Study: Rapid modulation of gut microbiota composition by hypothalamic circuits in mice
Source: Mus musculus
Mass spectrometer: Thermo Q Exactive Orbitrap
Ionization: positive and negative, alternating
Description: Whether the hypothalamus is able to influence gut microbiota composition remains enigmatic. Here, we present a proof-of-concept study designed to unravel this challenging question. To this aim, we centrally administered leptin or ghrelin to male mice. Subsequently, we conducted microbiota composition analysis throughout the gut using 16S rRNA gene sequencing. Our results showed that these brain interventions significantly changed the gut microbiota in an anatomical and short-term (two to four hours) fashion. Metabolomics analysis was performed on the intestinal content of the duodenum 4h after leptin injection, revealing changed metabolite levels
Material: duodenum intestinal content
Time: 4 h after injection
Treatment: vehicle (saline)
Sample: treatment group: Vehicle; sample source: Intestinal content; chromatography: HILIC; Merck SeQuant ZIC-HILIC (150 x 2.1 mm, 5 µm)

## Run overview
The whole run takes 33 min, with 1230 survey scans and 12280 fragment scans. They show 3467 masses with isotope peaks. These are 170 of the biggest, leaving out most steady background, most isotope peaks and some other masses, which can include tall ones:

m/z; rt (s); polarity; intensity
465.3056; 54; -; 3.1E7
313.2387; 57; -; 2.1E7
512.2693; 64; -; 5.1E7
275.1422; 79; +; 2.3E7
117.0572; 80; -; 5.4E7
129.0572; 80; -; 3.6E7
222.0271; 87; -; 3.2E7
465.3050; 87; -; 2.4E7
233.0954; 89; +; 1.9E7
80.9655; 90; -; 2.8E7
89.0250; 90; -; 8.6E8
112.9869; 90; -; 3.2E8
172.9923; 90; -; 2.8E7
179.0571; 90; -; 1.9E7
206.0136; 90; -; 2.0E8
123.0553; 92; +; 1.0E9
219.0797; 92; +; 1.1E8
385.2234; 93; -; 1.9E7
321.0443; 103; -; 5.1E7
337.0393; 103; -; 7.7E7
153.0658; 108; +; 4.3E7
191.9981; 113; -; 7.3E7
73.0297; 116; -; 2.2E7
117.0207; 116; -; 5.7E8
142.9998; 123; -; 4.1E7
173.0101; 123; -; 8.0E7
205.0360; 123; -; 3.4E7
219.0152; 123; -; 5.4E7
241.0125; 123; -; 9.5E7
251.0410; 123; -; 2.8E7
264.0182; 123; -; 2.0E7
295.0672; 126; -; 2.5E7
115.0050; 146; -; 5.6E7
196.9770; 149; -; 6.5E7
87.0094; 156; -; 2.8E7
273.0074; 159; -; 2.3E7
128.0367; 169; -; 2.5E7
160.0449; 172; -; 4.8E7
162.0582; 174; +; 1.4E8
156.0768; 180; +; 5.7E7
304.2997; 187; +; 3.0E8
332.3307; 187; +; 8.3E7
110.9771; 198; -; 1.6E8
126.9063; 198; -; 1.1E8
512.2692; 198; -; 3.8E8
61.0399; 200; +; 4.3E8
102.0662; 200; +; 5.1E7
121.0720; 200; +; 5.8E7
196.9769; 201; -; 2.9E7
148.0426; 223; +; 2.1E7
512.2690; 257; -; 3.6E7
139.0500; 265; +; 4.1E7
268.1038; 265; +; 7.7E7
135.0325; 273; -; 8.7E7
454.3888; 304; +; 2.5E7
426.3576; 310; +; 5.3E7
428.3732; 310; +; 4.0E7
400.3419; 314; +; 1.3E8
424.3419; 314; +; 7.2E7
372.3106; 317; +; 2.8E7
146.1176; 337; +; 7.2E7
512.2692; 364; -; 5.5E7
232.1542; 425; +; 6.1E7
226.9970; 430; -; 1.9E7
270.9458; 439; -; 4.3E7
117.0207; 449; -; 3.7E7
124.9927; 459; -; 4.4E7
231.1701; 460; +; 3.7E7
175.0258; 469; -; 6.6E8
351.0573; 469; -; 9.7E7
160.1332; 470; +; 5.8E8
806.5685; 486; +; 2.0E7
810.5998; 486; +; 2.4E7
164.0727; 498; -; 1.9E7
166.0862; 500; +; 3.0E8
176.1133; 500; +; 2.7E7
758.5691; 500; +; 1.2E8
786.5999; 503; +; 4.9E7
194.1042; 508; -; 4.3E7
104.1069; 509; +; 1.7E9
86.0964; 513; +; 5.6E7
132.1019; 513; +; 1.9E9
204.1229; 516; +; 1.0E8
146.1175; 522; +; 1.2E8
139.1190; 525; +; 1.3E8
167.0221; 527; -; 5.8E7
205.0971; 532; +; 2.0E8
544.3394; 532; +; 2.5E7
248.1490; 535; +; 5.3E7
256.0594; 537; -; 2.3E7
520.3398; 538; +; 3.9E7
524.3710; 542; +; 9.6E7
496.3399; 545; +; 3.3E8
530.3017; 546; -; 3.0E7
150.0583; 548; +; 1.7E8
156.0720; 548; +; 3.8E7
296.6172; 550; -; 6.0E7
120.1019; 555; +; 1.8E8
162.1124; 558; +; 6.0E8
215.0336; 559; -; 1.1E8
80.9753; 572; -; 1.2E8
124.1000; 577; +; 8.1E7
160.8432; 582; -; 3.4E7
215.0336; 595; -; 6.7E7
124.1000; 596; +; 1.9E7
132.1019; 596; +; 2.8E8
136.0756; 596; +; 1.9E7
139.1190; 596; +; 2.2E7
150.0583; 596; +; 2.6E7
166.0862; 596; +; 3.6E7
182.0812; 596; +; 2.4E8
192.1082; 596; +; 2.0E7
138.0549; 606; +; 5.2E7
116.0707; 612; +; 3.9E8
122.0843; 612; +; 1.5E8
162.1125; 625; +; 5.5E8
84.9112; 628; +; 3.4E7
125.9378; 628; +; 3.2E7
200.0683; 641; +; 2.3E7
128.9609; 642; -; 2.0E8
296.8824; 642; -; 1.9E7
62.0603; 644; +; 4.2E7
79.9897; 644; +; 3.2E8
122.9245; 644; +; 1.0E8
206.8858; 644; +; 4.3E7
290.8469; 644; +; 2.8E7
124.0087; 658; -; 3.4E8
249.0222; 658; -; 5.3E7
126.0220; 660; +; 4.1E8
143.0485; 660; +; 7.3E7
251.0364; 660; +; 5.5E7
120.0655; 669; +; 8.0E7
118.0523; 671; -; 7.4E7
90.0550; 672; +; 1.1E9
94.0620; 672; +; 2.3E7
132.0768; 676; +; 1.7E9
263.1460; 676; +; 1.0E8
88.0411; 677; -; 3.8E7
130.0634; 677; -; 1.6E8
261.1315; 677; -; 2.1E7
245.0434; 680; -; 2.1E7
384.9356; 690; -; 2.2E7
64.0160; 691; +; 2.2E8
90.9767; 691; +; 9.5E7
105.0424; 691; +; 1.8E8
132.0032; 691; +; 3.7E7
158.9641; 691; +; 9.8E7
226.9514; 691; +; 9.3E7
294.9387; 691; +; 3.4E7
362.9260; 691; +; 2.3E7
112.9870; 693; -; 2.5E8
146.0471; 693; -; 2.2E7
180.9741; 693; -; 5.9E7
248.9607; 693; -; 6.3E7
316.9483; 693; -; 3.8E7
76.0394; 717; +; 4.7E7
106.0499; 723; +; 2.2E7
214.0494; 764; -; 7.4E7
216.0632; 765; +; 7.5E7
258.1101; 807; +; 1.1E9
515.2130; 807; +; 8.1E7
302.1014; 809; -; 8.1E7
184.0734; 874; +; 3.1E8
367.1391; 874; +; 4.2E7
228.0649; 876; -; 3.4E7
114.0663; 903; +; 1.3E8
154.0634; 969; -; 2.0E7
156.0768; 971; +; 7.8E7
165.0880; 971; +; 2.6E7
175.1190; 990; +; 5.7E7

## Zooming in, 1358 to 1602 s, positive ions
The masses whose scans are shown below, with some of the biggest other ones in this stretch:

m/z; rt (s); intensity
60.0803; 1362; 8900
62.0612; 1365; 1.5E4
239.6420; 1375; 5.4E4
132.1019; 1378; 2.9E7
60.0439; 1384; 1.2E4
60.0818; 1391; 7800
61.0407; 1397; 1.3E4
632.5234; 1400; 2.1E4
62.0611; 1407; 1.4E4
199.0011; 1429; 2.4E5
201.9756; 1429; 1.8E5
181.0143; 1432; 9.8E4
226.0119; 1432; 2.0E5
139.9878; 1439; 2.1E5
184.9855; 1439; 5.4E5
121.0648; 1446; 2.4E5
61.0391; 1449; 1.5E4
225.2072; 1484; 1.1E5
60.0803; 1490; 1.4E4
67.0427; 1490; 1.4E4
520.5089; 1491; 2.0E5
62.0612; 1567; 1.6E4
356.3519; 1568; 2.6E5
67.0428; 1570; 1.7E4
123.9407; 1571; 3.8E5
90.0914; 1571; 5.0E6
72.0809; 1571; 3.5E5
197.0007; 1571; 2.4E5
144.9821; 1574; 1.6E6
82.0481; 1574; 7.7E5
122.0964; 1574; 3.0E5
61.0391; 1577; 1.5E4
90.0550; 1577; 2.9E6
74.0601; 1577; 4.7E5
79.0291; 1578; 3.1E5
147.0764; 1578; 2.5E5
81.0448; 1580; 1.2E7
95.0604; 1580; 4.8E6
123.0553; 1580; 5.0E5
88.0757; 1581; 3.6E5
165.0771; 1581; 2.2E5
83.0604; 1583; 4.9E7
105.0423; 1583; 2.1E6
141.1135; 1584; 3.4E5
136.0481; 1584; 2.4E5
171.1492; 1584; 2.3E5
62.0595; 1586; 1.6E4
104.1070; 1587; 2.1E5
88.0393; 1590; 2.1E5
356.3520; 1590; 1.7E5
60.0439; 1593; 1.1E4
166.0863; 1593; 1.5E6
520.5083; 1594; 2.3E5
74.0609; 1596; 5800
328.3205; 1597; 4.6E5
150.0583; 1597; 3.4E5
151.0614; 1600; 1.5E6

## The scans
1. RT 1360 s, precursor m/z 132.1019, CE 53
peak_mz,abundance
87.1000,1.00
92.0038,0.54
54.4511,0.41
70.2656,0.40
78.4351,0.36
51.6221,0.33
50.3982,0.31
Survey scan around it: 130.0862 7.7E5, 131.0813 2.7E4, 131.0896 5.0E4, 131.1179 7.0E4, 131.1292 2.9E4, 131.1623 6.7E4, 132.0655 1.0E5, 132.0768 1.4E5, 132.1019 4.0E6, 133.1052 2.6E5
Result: The ion is C6H14NO2+. A better scan would help confirm this. Much of the strong signal is not assigned to this ion.

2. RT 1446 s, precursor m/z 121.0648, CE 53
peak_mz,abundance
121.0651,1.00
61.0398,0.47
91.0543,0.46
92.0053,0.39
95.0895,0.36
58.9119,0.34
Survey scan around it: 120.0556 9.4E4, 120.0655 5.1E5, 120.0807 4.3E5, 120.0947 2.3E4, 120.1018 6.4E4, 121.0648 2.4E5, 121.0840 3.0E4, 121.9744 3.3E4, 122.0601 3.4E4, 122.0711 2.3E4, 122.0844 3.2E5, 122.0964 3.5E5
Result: Tentative composition C8H9O+. A better scan would help confirm this. Much of the strong signal is not assigned to this ion.

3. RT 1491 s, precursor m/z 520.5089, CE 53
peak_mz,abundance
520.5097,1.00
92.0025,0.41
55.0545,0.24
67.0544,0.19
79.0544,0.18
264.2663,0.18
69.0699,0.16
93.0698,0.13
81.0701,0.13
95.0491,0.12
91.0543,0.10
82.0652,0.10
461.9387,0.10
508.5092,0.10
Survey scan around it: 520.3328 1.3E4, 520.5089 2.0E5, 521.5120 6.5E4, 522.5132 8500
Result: The ion is C34H66NO2+.
Peaks: m/z 55.0545 C4H7+; m/z 67.0544 C5H7+; m/z 69.0699 C5H9+; m/z 79.0544 C6H7+; m/z 81.0701 C6H9+; m/z 82.0652 C5H8N+; m/z 91.0543 C7H7+; m/z 93.0698 C7H9+; m/z 95.0491 C6H7O+; m/z 520.5097 C34H66NO2+ (precursor)

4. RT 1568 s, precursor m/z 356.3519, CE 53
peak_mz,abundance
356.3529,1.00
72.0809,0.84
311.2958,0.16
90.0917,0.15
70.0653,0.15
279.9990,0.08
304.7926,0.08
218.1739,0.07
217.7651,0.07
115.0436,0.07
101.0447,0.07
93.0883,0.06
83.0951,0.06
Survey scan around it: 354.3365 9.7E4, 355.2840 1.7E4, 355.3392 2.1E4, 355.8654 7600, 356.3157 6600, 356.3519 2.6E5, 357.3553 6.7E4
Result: Likely formula C22H45NO2 ([M+H]+, ion C22H46NO2+). A better scan would help confirm this.
Peaks: m/z 70.0653 C4H8N+; m/z 72.0809 C4H10N+; m/z 90.0917 C4H12NO+; m/z 311.2958 C20H39O2+; m/z 356.3529 C22H46NO2+ (precursor)
Candidates for C22H45NO2 [M+H]+, with the chance of each: 2-(dimethylamino)ethyl octadecanoate, CCCCCCCCCCCCCCCCCC(=O)OCCN(C)C 0.15; not listed 0.85

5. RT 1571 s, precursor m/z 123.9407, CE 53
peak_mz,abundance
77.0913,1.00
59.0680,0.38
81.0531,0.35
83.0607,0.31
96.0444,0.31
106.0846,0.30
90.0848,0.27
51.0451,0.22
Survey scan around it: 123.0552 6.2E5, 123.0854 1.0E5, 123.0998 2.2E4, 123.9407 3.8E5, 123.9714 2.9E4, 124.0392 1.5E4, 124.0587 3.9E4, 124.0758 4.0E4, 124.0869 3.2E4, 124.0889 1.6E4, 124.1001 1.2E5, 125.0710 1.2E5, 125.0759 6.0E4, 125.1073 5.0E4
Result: Unknown.

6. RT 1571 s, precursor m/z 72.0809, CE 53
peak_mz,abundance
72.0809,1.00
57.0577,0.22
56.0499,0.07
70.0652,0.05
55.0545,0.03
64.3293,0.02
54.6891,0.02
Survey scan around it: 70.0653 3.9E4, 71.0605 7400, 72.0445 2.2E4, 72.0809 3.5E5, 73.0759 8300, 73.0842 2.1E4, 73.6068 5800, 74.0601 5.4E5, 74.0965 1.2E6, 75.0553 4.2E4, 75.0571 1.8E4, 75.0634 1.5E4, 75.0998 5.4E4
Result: The ion is C4H10N+. May be an in-source fragment.
Peaks: m/z 55.0545 C4H7+; m/z 56.0499 C3H6N+; m/z 72.0809 C4H10N+ (precursor)

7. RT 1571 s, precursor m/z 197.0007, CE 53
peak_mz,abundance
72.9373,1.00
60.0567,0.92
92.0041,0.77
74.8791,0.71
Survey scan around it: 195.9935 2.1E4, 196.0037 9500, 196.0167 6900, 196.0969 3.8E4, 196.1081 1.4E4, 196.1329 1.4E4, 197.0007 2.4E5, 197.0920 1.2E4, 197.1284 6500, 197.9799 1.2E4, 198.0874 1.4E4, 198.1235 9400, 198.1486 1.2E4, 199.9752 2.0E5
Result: Reads as inorganic or metal-containing ion. A better scan would help confirm this.

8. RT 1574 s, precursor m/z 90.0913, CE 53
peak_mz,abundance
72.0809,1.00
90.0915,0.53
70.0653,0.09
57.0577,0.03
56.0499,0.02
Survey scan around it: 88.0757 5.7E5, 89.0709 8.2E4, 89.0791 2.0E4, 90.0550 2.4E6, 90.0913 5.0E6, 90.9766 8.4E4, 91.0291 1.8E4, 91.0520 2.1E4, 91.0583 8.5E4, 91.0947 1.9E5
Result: Likely Dimethylethanolamine, CN(C)CCO (C4H11NO, [M+H]+).
Peaks: m/z 72.0809 C4H10N+; m/z 90.0915 C4H12NO+ (precursor)
Candidates for C4H11NO [M+H]+, with the chance of each: Dimethylethanolamine, CN(C)CCO 0.77; not listed 0.23

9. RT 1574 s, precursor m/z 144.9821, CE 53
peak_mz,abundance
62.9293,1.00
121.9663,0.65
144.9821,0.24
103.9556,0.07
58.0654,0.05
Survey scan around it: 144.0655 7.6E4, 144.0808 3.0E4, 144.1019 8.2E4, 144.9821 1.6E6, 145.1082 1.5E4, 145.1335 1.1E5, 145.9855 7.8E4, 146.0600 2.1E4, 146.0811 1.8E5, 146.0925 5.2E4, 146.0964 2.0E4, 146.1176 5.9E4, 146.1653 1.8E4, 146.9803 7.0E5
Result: Reads as inorganic or metal-containing ion.

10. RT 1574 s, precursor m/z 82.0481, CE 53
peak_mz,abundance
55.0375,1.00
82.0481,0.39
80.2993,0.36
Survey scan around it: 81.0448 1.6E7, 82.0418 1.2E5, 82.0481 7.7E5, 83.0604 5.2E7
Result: The ion is C4H5N2+. The selected precursor is its M+1 isotope peak.

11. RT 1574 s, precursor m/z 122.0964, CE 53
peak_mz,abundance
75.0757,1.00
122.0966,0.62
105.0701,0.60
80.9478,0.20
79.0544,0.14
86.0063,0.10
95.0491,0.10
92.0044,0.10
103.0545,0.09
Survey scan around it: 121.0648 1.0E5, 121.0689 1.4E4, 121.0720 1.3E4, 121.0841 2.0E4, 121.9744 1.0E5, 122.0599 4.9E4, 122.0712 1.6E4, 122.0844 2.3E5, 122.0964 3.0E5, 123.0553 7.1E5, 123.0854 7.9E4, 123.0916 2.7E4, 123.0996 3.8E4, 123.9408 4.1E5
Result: The ion is C8H12N+. A better scan would help confirm this. The spectrum may be mixed.

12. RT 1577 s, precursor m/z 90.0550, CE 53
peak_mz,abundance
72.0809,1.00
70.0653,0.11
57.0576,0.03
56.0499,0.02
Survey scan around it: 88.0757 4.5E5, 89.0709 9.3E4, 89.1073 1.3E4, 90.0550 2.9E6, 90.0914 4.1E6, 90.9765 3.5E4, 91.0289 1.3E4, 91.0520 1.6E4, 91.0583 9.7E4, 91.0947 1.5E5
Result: The ion is C3H8NO2+. Much of the strong signal is not assigned to this ion. The spectrum may be mixed.

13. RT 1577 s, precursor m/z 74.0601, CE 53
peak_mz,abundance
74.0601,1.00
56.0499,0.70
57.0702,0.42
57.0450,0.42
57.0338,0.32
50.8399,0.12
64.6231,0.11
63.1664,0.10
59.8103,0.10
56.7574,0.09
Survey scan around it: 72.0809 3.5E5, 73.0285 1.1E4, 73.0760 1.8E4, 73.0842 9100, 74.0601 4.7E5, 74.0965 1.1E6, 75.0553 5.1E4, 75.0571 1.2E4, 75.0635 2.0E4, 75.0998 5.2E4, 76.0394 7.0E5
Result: Likely formula C3H7NO ([M+H]+, ion C3H8NO+). The spectrum may be mixed.

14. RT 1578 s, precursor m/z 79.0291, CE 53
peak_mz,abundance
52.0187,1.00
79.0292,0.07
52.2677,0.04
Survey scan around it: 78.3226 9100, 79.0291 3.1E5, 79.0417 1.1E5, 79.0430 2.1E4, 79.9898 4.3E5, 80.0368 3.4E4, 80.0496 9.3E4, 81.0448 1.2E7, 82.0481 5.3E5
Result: The ion is C4H3N2+. A better scan would help confirm this.
Peaks: m/z 52.0187 C3H2N+; m/z 79.0292 C4H3N2+ (precursor)

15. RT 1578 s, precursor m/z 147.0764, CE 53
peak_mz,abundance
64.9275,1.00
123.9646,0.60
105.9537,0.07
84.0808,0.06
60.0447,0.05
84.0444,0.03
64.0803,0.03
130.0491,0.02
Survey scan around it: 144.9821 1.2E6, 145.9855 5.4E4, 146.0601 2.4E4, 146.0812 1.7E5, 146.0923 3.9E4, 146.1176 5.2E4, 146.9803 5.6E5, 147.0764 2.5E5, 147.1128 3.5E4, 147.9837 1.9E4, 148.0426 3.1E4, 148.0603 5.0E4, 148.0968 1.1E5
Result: The ion is C5H11N2O3+. Much of the strong signal is not assigned to this ion. The spectrum may be mixed.

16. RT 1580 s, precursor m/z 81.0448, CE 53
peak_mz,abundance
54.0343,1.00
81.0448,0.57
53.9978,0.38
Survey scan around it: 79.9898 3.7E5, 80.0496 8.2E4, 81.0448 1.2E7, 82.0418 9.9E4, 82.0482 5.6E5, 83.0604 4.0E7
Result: Likely formula C4H4N2 ([M+H]+, ion C4H5N2+).
Peaks: m/z 54.0343 C3H4N+; m/z 81.0448 C4H5N2+ (precursor)
Candidates for C4H4N2 [M+H]+, with the chance of each: Pyridazine, c1ccnnc1 0.14; Pyrimidine, c1cncnc1 0.09; Pyrazine, c1cnccn1 0.04; not listed 0.73

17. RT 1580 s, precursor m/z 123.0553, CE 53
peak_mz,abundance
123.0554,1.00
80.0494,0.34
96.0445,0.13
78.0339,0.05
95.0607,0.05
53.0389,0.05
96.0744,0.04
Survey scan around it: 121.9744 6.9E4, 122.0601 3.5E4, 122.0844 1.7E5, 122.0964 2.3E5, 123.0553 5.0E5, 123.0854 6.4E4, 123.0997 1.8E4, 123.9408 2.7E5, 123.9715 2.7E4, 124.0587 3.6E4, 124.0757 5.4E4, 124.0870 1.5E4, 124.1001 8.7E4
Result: [M+H]+ of C6H6N2O; best candidate, uncertain: Nicotinamide, NC(=O)c1cccnc1. Class: Pyridines and derivatives.
Peaks: m/z 53.0389 C4H5+; m/z 78.0339 C5H4N+; m/z 80.0494 C5H6N+; m/z 95.0607 C5H7N2+; m/z 96.0445 C5H6NO+; m/z 123.0554 C6H7N2O+ (precursor)
Candidates for C6H6N2O [M+H]+, with the chance of each: Nicotinamide, NC(=O)c1cccnc1 0.63; not listed 0.37

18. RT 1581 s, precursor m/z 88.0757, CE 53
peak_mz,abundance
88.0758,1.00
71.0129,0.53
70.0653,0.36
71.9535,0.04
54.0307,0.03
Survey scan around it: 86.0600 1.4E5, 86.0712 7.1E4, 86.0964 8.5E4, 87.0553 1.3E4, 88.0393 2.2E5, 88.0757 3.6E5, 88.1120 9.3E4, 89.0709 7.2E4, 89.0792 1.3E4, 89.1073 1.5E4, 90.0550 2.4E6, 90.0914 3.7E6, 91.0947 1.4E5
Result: Likely formula C4H9NO ([M+H]+, ion C4H10NO+).

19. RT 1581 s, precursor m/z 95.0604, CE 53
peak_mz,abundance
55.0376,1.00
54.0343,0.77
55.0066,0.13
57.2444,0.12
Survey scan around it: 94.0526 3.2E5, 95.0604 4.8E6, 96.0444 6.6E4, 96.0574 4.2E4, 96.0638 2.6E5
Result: Tentative composition C5H7N2+. Much of the strong signal is not assigned to this ion.

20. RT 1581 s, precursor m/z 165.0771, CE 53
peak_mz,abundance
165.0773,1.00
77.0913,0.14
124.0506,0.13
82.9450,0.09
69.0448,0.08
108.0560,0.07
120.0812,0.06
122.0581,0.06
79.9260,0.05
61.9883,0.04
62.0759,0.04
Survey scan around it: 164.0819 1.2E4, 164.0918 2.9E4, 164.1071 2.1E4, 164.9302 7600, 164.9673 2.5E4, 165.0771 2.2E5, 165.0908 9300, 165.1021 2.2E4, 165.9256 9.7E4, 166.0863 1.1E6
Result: The ion is C7H9N4O+. A better scan would help confirm this.

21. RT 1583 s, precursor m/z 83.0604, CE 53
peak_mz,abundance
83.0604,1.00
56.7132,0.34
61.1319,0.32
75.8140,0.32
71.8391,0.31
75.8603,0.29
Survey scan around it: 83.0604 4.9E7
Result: Tentative composition C4H7N2+. A better scan would help confirm this. Much of the strong signal is not assigned to this ion.

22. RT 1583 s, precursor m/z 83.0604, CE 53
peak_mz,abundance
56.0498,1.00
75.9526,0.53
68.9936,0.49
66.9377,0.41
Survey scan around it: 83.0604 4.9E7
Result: Likely formula C4H6N2 ([M+H]+, ion C4H7N2+). Much of the strong signal is not assigned to this ion.

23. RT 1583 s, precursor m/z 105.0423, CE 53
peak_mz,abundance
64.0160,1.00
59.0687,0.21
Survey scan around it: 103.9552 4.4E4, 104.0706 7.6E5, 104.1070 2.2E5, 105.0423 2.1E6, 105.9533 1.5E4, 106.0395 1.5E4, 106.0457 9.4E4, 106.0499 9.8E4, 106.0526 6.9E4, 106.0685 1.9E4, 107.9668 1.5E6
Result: Tentative composition C4H6N2Na+.
Peaks: m/z 64.0160 C2H3NNa+

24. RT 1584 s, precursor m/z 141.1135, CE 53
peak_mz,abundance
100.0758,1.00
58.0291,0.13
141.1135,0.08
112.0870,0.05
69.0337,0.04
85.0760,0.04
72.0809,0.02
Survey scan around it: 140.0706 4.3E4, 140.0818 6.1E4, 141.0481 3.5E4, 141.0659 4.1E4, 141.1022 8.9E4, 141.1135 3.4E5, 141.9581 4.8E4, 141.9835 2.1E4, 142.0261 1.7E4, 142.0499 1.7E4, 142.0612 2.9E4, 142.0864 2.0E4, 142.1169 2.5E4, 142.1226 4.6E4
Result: The ion is C6H13N4+.

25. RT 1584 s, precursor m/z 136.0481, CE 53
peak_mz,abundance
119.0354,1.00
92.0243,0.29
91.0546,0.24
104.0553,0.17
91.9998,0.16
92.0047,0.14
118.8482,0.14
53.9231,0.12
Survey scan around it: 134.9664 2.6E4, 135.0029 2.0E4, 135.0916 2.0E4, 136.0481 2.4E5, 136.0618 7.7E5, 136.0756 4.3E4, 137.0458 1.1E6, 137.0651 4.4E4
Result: The ion is C4H7N3NaO+. This ion alone may not settle the call. The spectrum may be mixed.

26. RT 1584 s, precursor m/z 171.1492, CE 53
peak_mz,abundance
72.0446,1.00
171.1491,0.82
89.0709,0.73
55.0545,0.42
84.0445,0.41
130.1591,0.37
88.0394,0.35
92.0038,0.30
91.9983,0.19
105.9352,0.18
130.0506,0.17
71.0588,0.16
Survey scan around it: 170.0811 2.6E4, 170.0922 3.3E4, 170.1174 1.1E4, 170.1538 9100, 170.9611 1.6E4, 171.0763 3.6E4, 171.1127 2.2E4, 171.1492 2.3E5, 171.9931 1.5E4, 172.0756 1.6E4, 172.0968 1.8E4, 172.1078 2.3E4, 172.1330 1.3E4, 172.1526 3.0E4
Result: [M+H]+ of C9H18N2O; best candidate, uncertain: 3-Cyclohexyl-1,1-dimethylurea, CN(C)C(=O)NC1CCCCC1.
Peaks: m/z 55.0545 C4H7+; m/z 72.0446 C3H6NO+; m/z 84.0445 C4H6NO+; m/z 89.0709 C3H9N2O+; m/z 171.1491 C9H19N2O+ (precursor)
Candidates for C9H18N2O [M+H]+, with the chance of each: 3-Cyclohexyl-1,1-dimethylurea, CN(C)C(=O)NC1CCCCC1 0.58; N,N,4,4,6-pentamethyl-5,6-dihydro-1,3-oxazin-2-amine, CC1CC(C)(C)N=C(N(C)C)O1 0.10; not listed 0.32

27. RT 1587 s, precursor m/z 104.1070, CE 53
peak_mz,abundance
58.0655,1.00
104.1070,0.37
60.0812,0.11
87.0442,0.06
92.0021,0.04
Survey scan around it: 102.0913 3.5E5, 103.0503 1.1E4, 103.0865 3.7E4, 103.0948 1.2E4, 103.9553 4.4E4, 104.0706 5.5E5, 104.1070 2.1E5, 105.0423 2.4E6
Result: The ion is C5H14NO+.
Peaks: m/z 58.0655 C3H8N+; m/z 60.0812 C3H10N+; m/z 104.1070 C5H14NO+ (precursor)

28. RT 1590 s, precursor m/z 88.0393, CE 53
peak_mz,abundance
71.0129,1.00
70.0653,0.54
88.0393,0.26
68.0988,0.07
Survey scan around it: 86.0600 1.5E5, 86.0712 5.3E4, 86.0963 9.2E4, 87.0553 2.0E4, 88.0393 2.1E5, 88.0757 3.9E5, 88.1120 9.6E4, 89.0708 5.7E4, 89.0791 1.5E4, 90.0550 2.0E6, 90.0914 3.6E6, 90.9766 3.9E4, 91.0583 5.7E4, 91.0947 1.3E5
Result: The ion is C3H6NO2+.
Peaks: m/z 71.0129 C3H3O2+; m/z 88.0393 C3H6NO2+ (precursor)

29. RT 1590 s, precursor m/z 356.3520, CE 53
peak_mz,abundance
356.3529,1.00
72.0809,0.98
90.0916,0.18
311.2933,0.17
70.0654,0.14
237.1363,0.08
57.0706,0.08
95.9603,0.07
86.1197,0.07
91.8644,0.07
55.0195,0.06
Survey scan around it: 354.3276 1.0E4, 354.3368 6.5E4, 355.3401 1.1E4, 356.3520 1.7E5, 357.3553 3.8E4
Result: Likely formula C22H45NO2 ([M+H]+, ion C22H46NO2+).
Peaks: m/z 57.0706 C4H9+; m/z 70.0654 C4H8N+; m/z 72.0809 C4H10N+; m/z 90.0916 C4H12NO+; m/z 356.3529 C22H46NO2+ (precursor)
Candidates for C22H45NO2 [M+H]+, with the chance of each: 2-(dimethylamino)ethyl octadecanoate, CCCCCCCCCCCCCCCCCC(=O)OCCN(C)C 0.28; 1-(dimethylamino)ethyl octadecanoate, CCCCCCCCCCCCCCCCCC(=O)OC(C)N(C)C 0.04; not listed 0.68

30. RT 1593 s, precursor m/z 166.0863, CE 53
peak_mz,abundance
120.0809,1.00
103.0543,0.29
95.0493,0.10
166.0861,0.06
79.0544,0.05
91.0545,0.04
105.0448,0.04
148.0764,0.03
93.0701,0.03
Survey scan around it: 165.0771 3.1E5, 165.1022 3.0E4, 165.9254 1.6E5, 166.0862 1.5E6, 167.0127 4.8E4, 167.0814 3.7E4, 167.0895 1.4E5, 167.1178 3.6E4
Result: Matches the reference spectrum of Phenylalanine. Formula C9H11NO2, ion [M+H]+, structure NC(Cc1ccccc1)C(=O)O.
Peaks: m/z 79.0544 C6H7+ (piece *c1ccccc1); m/z 91.0545 C7H7+ benzyl/tropylium; m/z 93.0701 C7H9+ (piece *Cc1ccccc1); m/z 95.0493 C6H7O+; m/z 103.0543 C8H7+; m/z 120.0809 C8H10N+ phenylalanine immonium; m/z 166.0861 C9H12NO2+ (precursor)

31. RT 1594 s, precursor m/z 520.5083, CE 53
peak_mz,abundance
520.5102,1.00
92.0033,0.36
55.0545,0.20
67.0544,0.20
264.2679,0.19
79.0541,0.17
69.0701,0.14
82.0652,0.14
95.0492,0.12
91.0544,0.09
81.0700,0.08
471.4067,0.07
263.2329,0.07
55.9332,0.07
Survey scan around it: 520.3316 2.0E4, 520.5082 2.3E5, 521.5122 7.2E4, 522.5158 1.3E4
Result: Cer 18:1;O2/16:0, C34H67NO3, [M+H-H2O]+; ceramide by its class-specific fragments.
Peaks: m/z 55.0545 C4H7+; m/z 67.0544 C5H7+; m/z 69.0701 C5H9+; m/z 79.0541 C6H7+; m/z 81.0700 C6H9+; m/z 82.0652 C5H8N+; m/z 91.0544 C7H7+; m/z 95.0492 C6H7O+; m/z 264.2679 C18H34N+; m/z 520.5102 C34H66NO2+ (precursor)

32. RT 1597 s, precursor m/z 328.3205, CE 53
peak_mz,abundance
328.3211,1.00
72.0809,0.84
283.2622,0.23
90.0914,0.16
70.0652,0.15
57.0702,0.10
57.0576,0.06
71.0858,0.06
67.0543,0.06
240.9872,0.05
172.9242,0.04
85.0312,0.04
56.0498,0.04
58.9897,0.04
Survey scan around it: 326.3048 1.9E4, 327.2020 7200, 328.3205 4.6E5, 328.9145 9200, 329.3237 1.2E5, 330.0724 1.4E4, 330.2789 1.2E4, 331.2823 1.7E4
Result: Likely formula C20H41NO2 ([M+H]+, ion C20H42NO2+).
Peaks: m/z 56.0498 C3H6N+; m/z 57.0702 C4H9+; m/z 67.0543 C5H7+; m/z 70.0652 C4H8N+; m/z 71.0858 C5H11+; m/z 72.0809 C4H10N+; m/z 90.0914 C4H12NO+; m/z 328.3211 C20H42NO2+ (precursor)
Candidates for C20H41NO2 [M+H]+, with the chance of each: 2-(dimethylamino)ethyl hexadecanoate, CCCCCCCCCCCCCCCC(=O)OCCN(C)C 0.16; 1-(dimethylamino)ethyl hexadecanoate, CCCCCCCCCCCCCCCC(=O)OC(C)N(C)C 0.09; not listed 0.75

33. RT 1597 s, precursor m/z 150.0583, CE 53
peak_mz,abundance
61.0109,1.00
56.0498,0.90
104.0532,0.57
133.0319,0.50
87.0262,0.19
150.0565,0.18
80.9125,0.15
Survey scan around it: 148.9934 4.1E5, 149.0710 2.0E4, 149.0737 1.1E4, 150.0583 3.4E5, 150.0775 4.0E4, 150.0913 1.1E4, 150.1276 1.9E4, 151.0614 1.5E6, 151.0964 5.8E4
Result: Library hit: Methionine; C5H11NO2S; [M+H]+; CSCCC(N)C(=O)O. No standard was run, so an isomer is possible.
Peaks: m/z 56.0498 C3H6N+; m/z 61.0109 C2H5S+; m/z 87.0262 C4H7S+; m/z 104.0532 C4H10NS+; m/z 133.0319 C5H9O2S+

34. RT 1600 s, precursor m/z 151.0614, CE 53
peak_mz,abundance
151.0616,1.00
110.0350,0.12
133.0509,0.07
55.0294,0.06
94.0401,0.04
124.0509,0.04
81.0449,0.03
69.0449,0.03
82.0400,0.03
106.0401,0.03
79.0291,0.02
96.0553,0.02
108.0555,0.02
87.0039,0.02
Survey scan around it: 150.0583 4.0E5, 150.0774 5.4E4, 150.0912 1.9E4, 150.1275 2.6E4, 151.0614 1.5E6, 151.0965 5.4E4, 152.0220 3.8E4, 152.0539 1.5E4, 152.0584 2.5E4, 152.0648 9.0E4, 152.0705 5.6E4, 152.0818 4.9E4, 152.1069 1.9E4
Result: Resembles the [M+H]+ spectrum of Hypoxanthine (O=c1[nH]cnc2[nH]cnc12, m/z 137.0458); the precursor differs by +CH2. 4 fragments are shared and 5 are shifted. That gives C6H6N4O ([M+H]+). The scaffold is a hypothesis.
Peaks: m/z 55.0294 C2H3N2+; m/z 69.0449 C3H5N2+; m/z 79.0291 C4H3N2+; m/z 81.0449 C4H5N2+; m/z 82.0400 C3H4N3+; m/z 94.0401 C4H4N3+; m/z 96.0553 C4H6N3+; m/z 106.0401 C5H4N3+; m/z 108.0555 C5H6N3+; m/z 110.0350 C4H4N3O+; m/z 124.0509 C5H6N3O+; m/z 133.0509 C6H5N4+; m/z 151.0616 C6H7N4O+ (precursor)

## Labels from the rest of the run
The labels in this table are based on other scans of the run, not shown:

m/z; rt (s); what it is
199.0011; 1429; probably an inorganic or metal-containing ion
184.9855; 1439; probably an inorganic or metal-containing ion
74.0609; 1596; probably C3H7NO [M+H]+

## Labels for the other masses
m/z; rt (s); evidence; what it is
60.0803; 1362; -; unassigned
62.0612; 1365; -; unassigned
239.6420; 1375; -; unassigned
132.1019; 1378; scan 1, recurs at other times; probably C6H14NO2+ (the spectrum may be mixed) (perhaps background, or a peak's tail)
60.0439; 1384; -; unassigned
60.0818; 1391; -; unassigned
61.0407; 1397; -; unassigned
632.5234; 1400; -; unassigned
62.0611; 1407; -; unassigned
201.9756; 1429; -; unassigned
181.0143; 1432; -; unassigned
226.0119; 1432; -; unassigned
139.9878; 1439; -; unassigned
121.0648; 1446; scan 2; tentatively C8H9O+ (the spectrum may be mixed)
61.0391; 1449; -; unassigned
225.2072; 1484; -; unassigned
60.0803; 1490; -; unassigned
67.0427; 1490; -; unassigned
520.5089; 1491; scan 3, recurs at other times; C34H66NO2+ (perhaps background, or a peak's tail)
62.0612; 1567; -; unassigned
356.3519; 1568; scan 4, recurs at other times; probably C22H45NO2 [M+H]+ (perhaps background, or a peak's tail)
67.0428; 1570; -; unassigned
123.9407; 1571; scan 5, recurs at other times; unassigned (perhaps background, or a peak's tail)
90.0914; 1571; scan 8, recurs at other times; likely Dimethylethanolamine, C4H11NO [M+H]+ (perhaps background, or a peak's tail)
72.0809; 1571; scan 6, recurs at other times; C4H10N+ (perhaps background, or a peak's tail)
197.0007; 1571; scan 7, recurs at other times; probably an inorganic or metal-containing ion (perhaps background, or a peak's tail)
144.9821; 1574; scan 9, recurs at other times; probably an inorganic or metal-containing ion (perhaps background, or a peak's tail)
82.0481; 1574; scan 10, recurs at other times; perhaps an isotope peak of C4H5N2+ (perhaps background, or a peak's tail)
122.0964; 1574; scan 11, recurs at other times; probably C8H12N+ (the spectrum may be mixed) (perhaps background, or a peak's tail)
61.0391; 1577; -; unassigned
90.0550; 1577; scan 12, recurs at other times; probably C3H8NO2+ (the spectrum may be mixed) (perhaps background, or a peak's tail)
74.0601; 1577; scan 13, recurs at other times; probably C3H7NO [M+H]+ (the spectrum may be mixed) (perhaps background, or a peak's tail)
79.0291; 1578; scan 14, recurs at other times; probably C4H3N2+ (perhaps background, or a peak's tail)
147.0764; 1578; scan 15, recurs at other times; probably C5H11N2O3+ (the spectrum may be mixed) (perhaps background, or a peak's tail)
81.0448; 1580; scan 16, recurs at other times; probably C4H4N2 [M+H]+ (perhaps background, or a peak's tail)
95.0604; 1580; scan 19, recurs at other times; tentatively C5H7N2+ (the spectrum may be mixed) (perhaps background, or a peak's tail)
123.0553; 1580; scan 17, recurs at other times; tentatively Nicotinamide, C6H6N2O [M+H]+ (perhaps background, or a peak's tail)
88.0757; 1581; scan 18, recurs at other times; probably C4H9NO [M+H]+ (perhaps background, or a peak's tail)
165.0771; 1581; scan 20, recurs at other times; probably C7H9N4O+ (perhaps background, or a peak's tail)
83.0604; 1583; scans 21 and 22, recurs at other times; probably C4H6N2 [M+H]+ (the spectrum may be mixed) (perhaps background, or a peak's tail)
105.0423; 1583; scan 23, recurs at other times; tentatively C4H6N2Na+ (perhaps background, or a peak's tail)
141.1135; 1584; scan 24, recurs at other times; probably C6H13N4+ (perhaps background, or a peak's tail)
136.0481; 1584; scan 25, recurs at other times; probably C4H7N3NaO+ (the spectrum may be mixed) (perhaps background, or a peak's tail)
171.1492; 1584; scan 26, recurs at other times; tentatively 3-Cyclohexyl-1,1-dimethylurea, C9H18N2O [M+H]+ (perhaps background, or a peak's tail)
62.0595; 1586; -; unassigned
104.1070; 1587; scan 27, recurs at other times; C5H14NO+ (perhaps background, or a peak's tail)
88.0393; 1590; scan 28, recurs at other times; C3H6NO2+ (perhaps background, or a peak's tail)
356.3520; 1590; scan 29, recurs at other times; probably C22H45NO2 [M+H]+ (perhaps background, or a peak's tail)
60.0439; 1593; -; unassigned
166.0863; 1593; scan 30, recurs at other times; putatively Phenylalanine, C9H11NO2 [M+H]+ (perhaps background, or a peak's tail)
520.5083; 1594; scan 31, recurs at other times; Cer 18:1;O2/16:0, C34H67NO3 [M+H-H2O]+ (perhaps background, or a peak's tail)
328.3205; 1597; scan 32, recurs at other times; probably C20H41NO2 [M+H]+ (perhaps background, or a peak's tail)
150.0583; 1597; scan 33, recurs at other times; putatively Methionine, C5H11NO2S [M+H]+ (perhaps background, or a peak's tail)
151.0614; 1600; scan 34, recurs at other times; probably C6H6N4O [M+H]+ (perhaps background, or a peak's tail)